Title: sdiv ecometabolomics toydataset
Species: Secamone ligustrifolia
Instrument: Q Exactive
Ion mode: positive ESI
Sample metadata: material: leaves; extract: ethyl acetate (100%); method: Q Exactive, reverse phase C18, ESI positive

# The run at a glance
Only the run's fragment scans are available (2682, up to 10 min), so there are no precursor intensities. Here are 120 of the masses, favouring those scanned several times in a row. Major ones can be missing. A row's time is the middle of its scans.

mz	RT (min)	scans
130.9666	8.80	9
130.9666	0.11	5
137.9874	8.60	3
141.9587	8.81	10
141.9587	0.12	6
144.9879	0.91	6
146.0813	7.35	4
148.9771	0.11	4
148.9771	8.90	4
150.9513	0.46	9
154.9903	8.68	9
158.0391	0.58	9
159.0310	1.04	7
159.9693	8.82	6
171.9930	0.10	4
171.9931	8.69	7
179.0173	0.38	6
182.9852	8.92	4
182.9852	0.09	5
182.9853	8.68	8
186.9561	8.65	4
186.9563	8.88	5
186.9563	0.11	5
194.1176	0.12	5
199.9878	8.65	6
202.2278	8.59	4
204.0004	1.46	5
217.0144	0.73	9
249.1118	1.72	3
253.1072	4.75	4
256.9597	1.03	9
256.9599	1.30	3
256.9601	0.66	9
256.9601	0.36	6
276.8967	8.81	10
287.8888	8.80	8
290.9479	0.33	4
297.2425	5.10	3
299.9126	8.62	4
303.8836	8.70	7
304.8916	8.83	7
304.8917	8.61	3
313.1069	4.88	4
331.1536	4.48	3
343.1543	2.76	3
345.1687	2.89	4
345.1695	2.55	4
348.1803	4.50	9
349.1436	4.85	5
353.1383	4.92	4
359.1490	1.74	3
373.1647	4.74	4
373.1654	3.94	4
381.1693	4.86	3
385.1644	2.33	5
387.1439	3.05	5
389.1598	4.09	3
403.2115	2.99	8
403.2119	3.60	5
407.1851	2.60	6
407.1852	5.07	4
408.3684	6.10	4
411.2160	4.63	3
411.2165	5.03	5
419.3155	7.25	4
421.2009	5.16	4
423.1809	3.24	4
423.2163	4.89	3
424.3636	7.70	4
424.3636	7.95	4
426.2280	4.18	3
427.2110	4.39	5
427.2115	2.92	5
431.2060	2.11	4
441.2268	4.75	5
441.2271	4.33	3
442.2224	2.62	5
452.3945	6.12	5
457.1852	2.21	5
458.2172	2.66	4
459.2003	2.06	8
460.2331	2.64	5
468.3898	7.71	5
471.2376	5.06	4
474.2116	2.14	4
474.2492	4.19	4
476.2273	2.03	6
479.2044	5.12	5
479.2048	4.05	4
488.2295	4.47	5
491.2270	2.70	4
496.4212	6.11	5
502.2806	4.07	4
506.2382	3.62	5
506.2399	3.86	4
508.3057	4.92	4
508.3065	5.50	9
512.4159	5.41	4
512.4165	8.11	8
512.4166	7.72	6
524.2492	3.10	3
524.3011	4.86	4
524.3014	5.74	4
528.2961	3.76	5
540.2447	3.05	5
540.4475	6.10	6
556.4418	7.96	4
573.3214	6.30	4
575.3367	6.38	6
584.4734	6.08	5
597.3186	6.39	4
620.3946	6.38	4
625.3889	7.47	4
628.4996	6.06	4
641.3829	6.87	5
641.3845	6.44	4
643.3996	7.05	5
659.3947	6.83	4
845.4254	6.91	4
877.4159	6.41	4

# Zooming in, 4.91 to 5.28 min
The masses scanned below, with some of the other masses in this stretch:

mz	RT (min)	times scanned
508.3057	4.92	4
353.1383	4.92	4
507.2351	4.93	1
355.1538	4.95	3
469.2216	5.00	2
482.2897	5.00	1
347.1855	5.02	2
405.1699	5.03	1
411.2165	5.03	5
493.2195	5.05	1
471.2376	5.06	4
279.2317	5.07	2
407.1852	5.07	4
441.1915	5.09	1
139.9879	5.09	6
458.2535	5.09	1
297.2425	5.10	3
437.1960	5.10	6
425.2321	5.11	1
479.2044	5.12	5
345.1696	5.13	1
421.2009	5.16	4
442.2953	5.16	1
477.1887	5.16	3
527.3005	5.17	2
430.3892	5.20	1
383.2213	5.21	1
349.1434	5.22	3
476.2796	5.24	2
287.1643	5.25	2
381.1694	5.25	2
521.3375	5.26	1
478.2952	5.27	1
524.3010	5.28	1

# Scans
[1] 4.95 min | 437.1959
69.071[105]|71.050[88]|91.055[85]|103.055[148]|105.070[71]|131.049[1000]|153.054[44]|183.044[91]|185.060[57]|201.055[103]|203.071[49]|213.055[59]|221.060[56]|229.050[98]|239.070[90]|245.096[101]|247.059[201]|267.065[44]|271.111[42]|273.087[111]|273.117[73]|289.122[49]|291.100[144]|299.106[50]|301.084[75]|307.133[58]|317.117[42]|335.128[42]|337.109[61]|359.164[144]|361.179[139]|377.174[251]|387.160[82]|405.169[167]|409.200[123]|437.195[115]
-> Ion formula C26H29O6+; adduct and structure open. Estimated probability 0.97.
Peak formulas, by exact mass: m/z 69.071 C5H9+; m/z 71.050 C4H7O+; m/z 91.055 C7H7+; m/z 103.055 C8H7+; m/z 105.070 C8H9+; m/z 131.049 C9H7O+; m/z 153.054 C8H9O3+; m/z 183.044 C12H7O2+; m/z 185.060 C12H9O2+; m/z 201.055 C12H9O3+; m/z 203.071 C12H11O3+; m/z 213.055 C13H9O3+; m/z 221.060 C15H9O2+; m/z 229.050 C13H9O4+; m/z 245.096 C18H13O+; m/z 267.065 C16H11O4+; m/z 307.133 C20H19O3+; m/z 317.117 C21H17O3+; m/z 337.109 C20H17O5+; m/z 359.164 C24H23O3+; m/z 387.160 C25H23O4+; m/z 437.195 C26H29O6+ precursor

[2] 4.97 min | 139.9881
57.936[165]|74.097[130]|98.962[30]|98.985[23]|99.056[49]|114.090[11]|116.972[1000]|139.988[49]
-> Reads as inorganic or metal-containing ion. A better scan would help confirm this. Estimated probability 0.74.

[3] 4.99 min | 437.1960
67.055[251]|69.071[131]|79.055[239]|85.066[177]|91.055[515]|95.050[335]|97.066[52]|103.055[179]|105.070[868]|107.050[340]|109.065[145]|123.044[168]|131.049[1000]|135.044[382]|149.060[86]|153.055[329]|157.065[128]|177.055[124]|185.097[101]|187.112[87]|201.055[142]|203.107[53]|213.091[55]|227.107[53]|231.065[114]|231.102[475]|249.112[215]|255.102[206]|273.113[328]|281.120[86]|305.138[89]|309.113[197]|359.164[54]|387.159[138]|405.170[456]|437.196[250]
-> Best ion formula, uncertain: C26H29O6+. Estimated probability 0.72.
Peak formulas, by exact mass: m/z 67.055 C5H7+; m/z 69.071 C5H9+; m/z 79.055 C6H7+; m/z 85.066 C5H9O+; m/z 91.055 C7H7+; m/z 95.050 C6H7O+; m/z 97.066 C6H9O+; m/z 103.055 C8H7+; m/z 105.070 C8H9+; m/z 107.050 C7H7O+; m/z 109.065 C7H9O+; m/z 123.044 C7H7O2+; m/z 131.049 C9H7O+; m/z 135.044 C8H7O2+; m/z 149.060 C9H9O2+; m/z 153.055 C8H9O3+; m/z 157.065 C11H9O+; m/z 177.055 C10H9O3+; m/z 185.097 C13H13O+; m/z 187.112 C13H15O+; m/z 201.055 C12H9O3+; m/z 203.107 C13H15O2+; m/z 213.091 C14H13O2+; m/z 227.107 C15H15O2+; m/z 231.102 C14H15O3+; m/z 249.112 C14H17O4+; m/z 255.102 C16H15O3+; m/z 273.113 C16H17O4+; m/z 309.113 C19H17O4+; m/z 405.170 C25H25O5+; m/z 437.196 C26H29O6+ precursor

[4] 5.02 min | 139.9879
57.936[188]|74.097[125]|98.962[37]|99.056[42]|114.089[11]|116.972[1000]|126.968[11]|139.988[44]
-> Reads as inorganic or metal-containing ion. A better scan would help confirm this. Estimated probability 0.78.

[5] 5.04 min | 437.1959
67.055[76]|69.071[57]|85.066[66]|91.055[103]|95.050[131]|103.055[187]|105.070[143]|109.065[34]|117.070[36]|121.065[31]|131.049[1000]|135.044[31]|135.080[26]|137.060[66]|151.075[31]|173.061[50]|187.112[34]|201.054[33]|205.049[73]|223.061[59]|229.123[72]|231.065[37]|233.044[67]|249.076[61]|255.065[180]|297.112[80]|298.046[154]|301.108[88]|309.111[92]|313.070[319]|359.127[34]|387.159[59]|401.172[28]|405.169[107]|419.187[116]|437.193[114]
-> Likely formula C26H28O6 ([M+H]+, ion C26H29O6+). Estimated probability 0.92.
Peak formulas, by exact mass: m/z 67.055 C5H7+; m/z 69.071 C5H9+; m/z 85.066 C5H9O+; m/z 91.055 C7H7+; m/z 95.050 C6H7O+; m/z 103.055 C8H7+; m/z 105.070 C8H9+; m/z 131.049 C9H7O+; m/z 137.060 C8H9O2+; m/z 173.061 C11H9O2+; m/z 205.049 C11H9O4+; m/z 223.061 C11H11O5+; m/z 229.123 C15H17O2+; m/z 297.112 C18H17O4+; m/z 301.108 C17H17O5+; m/z 419.187 C26H27O5+; m/z 437.193 C26H29O6+ precursor

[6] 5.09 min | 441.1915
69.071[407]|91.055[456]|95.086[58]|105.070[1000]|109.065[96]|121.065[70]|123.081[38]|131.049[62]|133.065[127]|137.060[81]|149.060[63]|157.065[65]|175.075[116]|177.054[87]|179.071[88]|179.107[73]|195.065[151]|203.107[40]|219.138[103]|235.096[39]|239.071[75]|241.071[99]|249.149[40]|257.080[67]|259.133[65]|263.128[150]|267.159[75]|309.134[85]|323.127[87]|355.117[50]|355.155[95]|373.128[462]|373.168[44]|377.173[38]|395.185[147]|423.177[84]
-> Likely formula C25H28O7 ([M+H]+, ion C25H29O7+). Estimated probability 0.84.
Peak formulas, by exact mass: m/z 69.071 C5H9+; m/z 91.055 C7H7+; m/z 95.086 C7H11+; m/z 105.070 C8H9+; m/z 109.065 C7H9O+; m/z 121.065 C8H9O+; m/z 131.049 C9H7O+; m/z 133.065 C9H9O+; m/z 137.060 C8H9O2+; m/z 149.060 C9H9O2+; m/z 157.065 C11H9O+; m/z 175.075 C11H11O2+; m/z 179.071 C10H11O3+; m/z 179.107 C11H15O2+; m/z 203.107 C13H15O2+; m/z 219.138 C14H19O2+; m/z 239.071 C15H11O3+; m/z 241.071 C11H13O6+; m/z 249.149 C15H21O3+; m/z 259.133 C16H19O3+; m/z 263.128 C15H19O4+; m/z 267.159 C15H23O4+; m/z 309.134 C16H21O6+; m/z 355.155 C21H23O5+

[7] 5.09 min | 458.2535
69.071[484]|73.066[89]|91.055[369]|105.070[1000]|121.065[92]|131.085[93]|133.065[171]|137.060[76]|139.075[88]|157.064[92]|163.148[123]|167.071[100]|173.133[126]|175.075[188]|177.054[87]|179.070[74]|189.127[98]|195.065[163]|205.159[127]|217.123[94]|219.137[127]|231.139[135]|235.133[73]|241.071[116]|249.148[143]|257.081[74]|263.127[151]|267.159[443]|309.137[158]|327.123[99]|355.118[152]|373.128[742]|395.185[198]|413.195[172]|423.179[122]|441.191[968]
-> Best ion formula, uncertain: C26H36NO6+. Estimated probability 0.53.
Peak formulas, by exact mass: m/z 69.071 C5H9+; m/z 73.066 C4H9O+; m/z 91.055 C7H7+; m/z 105.070 C8H9+; m/z 121.065 C8H9O+; m/z 131.085 C10H11+; m/z 133.065 C9H9O+; m/z 137.060 C8H9O2+; m/z 139.075 C8H11O2+; m/z 157.064 C11H9O+; m/z 163.148 C12H19+; m/z 167.071 C9H11O3+; m/z 173.133 C13H17+; m/z 175.075 C11H11O2+; m/z 179.070 C10H11O3+; m/z 189.127 C13H17O+; m/z 195.065 C10H11O4+; m/z 205.159 C14H21O+; m/z 217.123 C14H17O2+; m/z 231.139 C15H19O2+; m/z 235.133 C14H19O3+; m/z 241.071 C11H13O6+; m/z 249.148 C15H21O3+; m/z 267.159 C15H23O4+; m/z 309.137 C19H19NO3+•; m/z 327.123 C19H19O5+

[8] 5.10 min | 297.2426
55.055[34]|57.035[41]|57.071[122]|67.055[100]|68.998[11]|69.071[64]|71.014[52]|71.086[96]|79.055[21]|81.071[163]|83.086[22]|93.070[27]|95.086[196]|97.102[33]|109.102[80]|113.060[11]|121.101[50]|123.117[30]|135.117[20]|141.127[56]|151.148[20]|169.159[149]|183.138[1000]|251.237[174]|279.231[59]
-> Ion formula C18H33O3+; adduct and structure open. Estimated probability 1.00.
Peak formulas, by exact mass: m/z 57.035 C3H5O+; m/z 57.071 C4H9+; m/z 67.055 C5H7+; m/z 69.071 C5H9+; m/z 71.014 C3H3O2+; m/z 71.086 C5H11+; m/z 81.071 C6H9+; m/z 95.086 C7H11+; m/z 109.102 C8H13+; m/z 121.101 C9H13+; m/z 141.127 C9H17O+; m/z 169.159 C11H21O+; m/z 183.138 C11H19O2+; m/z 251.237 C17H31O+

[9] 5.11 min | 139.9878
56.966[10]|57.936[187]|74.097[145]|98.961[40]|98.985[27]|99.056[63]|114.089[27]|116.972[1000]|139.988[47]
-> Reads as inorganic or metal-containing ion. A better scan would help confirm this. Estimated probability 0.78.

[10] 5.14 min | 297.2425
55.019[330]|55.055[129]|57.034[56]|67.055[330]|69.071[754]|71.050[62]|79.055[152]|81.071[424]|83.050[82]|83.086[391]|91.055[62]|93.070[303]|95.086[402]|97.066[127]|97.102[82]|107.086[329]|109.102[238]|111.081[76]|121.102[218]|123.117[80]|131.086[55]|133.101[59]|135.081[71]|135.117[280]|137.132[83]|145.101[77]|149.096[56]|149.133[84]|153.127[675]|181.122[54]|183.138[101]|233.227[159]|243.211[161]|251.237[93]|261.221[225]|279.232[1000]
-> Likely the lipid FA 18:2;O (C18H32O3, [M+H]+). Estimated probability 0.89.
Peak formulas, by exact mass: m/z 55.019 C3H3O+; m/z 55.055 C4H7+; m/z 57.034 C3H5O+; m/z 67.055 C5H7+; m/z 69.071 C5H9+; m/z 71.050 C4H7O+; m/z 79.055 C6H7+; m/z 81.071 C6H9+; m/z 83.050 C5H7O+; m/z 83.086 C6H11+; m/z 91.055 C7H7+; m/z 93.070 C7H9+; m/z 95.086 C7H11+; m/z 97.066 C6H9O+; m/z 97.102 C7H13+; m/z 107.086 C8H11+; m/z 109.102 C8H13+; m/z 111.081 C7H11O+; m/z 121.102 C9H13+; m/z 123.117 C9H15+; m/z 131.086 C10H11+; m/z 133.101 C10H13+; m/z 135.081 C9H11O+; m/z 135.117 C10H15+; m/z 137.132 C10H17+; m/z 145.101 C11H13+; m/z 149.096 C10H13O+; m/z 149.133 C11H17+; m/z 153.127 C10H17O+; m/z 181.122 C11H17O2+; m/z 183.138 C11H19O2+; m/z 233.227 C17H29+; m/z 243.211 C18H27+; m/z 279.232 C18H31O2+

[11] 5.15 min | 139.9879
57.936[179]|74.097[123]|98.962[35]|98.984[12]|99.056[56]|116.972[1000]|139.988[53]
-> Reads as inorganic or metal-containing ion. A better scan would help confirm this. Estimated probability 0.78.

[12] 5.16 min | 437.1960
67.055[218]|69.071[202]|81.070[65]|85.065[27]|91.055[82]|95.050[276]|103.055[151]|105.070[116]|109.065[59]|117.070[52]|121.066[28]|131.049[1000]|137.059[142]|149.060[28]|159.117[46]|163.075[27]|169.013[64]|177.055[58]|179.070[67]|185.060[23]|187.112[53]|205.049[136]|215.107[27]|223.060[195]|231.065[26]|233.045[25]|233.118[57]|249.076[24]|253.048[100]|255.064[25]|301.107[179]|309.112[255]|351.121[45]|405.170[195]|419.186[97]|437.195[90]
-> Likely formula C26H28O6 ([M+H]+, ion C26H29O6+). Estimated probability 0.95.
Peak formulas, by exact mass: m/z 67.055 C5H7+; m/z 69.071 C5H9+; m/z 81.070 C6H9+; m/z 91.055 C7H7+; m/z 95.050 C6H7O+; m/z 103.055 C8H7+; m/z 105.070 C8H9+; m/z 109.065 C7H9O+; m/z 117.070 C9H9+; m/z 131.049 C9H7O+; m/z 137.059 C8H9O2+; m/z 159.117 C12H15+; m/z 169.013 C7H5O5+; m/z 177.055 C10H9O3+; m/z 179.070 C10H11O3+; m/z 187.112 C13H15O+; m/z 233.118 C14H17O3+; m/z 309.112 C19H17O4+; m/z 405.170 C25H25O5+; m/z 419.186 C26H27O5+; m/z 437.195 C26H29O6+ precursor

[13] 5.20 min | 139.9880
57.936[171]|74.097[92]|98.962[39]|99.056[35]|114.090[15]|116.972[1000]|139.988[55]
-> Reads as inorganic or metal-containing ion. A better scan would help confirm this. Estimated probability 0.78.

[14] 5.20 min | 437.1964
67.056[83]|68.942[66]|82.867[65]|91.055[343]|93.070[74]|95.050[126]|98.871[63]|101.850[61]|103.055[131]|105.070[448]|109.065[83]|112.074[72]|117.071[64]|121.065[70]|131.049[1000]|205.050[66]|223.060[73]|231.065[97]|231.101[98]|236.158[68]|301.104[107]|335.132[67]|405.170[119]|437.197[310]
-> Best ion formula, uncertain: C26H29O6+. Estimated probability 0.55.
Peak formulas, by exact mass: m/z 91.055 C7H7+; m/z 93.070 C7H9+; m/z 95.050 C6H7O+; m/z 103.055 C8H7+; m/z 105.070 C8H9+; m/z 109.065 C7H9O+; m/z 117.071 C9H9+; m/z 121.065 C8H9O+; m/z 131.049 C9H7O+; m/z 205.050 C11H9O4+; m/z 223.060 C11H11O5+; m/z 405.170 C25H25O5+; m/z 437.197 C26H29O6+ precursor

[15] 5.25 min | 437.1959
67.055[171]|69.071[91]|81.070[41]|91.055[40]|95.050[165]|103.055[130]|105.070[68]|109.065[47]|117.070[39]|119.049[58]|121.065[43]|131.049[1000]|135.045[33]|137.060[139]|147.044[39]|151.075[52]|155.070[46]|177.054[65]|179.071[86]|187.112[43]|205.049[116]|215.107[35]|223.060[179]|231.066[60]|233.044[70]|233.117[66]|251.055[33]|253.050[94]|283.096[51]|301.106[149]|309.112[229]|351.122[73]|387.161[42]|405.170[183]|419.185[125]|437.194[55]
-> Likely formula C26H28O6 ([M+H]+, ion C26H29O6+). Estimated probability 0.95.
Peak formulas, by exact mass: m/z 67.055 C5H7+; m/z 69.071 C5H9+; m/z 81.070 C6H9+; m/z 91.055 C7H7+; m/z 95.050 C6H7O+; m/z 103.055 C8H7+; m/z 105.070 C8H9+; m/z 109.065 C7H9O+; m/z 119.049 C8H7O+; m/z 121.065 C8H9O+; m/z 131.049 C9H7O+; m/z 137.060 C8H9O2+; m/z 151.075 C9H11O2+; m/z 155.070 C8H11O3+; m/z 179.071 C10H11O3+; m/z 187.112 C13H15O+; m/z 231.066 C13H11O4+; m/z 253.050 C15H9O4+; m/z 387.161 C25H23O4+; m/z 405.170 C25H25O5+; m/z 437.194 C26H29O6+ precursor

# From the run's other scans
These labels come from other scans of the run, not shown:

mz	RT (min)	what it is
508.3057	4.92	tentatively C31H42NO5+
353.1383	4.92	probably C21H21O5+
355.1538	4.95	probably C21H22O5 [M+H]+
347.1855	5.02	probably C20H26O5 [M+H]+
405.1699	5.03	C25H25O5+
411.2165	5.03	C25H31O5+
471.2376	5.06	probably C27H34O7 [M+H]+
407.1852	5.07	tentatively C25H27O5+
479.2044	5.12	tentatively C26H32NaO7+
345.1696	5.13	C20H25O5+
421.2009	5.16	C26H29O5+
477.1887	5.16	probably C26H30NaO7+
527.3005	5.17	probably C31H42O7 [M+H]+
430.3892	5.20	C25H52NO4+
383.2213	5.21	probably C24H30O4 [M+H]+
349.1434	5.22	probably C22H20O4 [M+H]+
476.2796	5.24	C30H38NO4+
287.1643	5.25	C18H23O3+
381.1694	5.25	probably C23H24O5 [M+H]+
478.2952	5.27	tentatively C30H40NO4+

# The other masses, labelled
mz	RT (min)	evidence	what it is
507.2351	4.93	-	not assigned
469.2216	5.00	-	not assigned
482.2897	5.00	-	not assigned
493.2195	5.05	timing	probably [M+Na]+ of the molecule that gives 471.2376 (C27H34O7)
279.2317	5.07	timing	probably [M+H-H2O]+ of the molecule that gives 297.2425 (likely FA 18:2;O)
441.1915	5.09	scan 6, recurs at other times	probably C25H28O7 [M+H]+ (perhaps background, or a peak's tail)
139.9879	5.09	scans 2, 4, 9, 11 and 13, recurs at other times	probably an inorganic or metal-containing ion (perhaps background, or a peak's tail)
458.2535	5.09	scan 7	tentatively C26H36NO6+
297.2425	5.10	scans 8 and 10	likely FA 18:2;O, C18H32O3 [M+H]+
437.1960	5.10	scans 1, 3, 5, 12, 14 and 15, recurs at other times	probably C26H28O6 [M+H]+ (perhaps background, or a peak's tail)
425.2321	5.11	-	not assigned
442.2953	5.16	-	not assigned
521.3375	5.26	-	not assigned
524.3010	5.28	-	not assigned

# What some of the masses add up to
- At 5.06 min, 2 masses probably come from one molecule, C27H34O7: 471.2376 [M+H]+ and 493.2195 [M+Na]+.
- At 5.10 min, 2 masses probably come from one molecule, likely FA 18:2;O (C18H32O3): 297.2425 [M+H]+ and 279.2317 [M+H-H2O]+.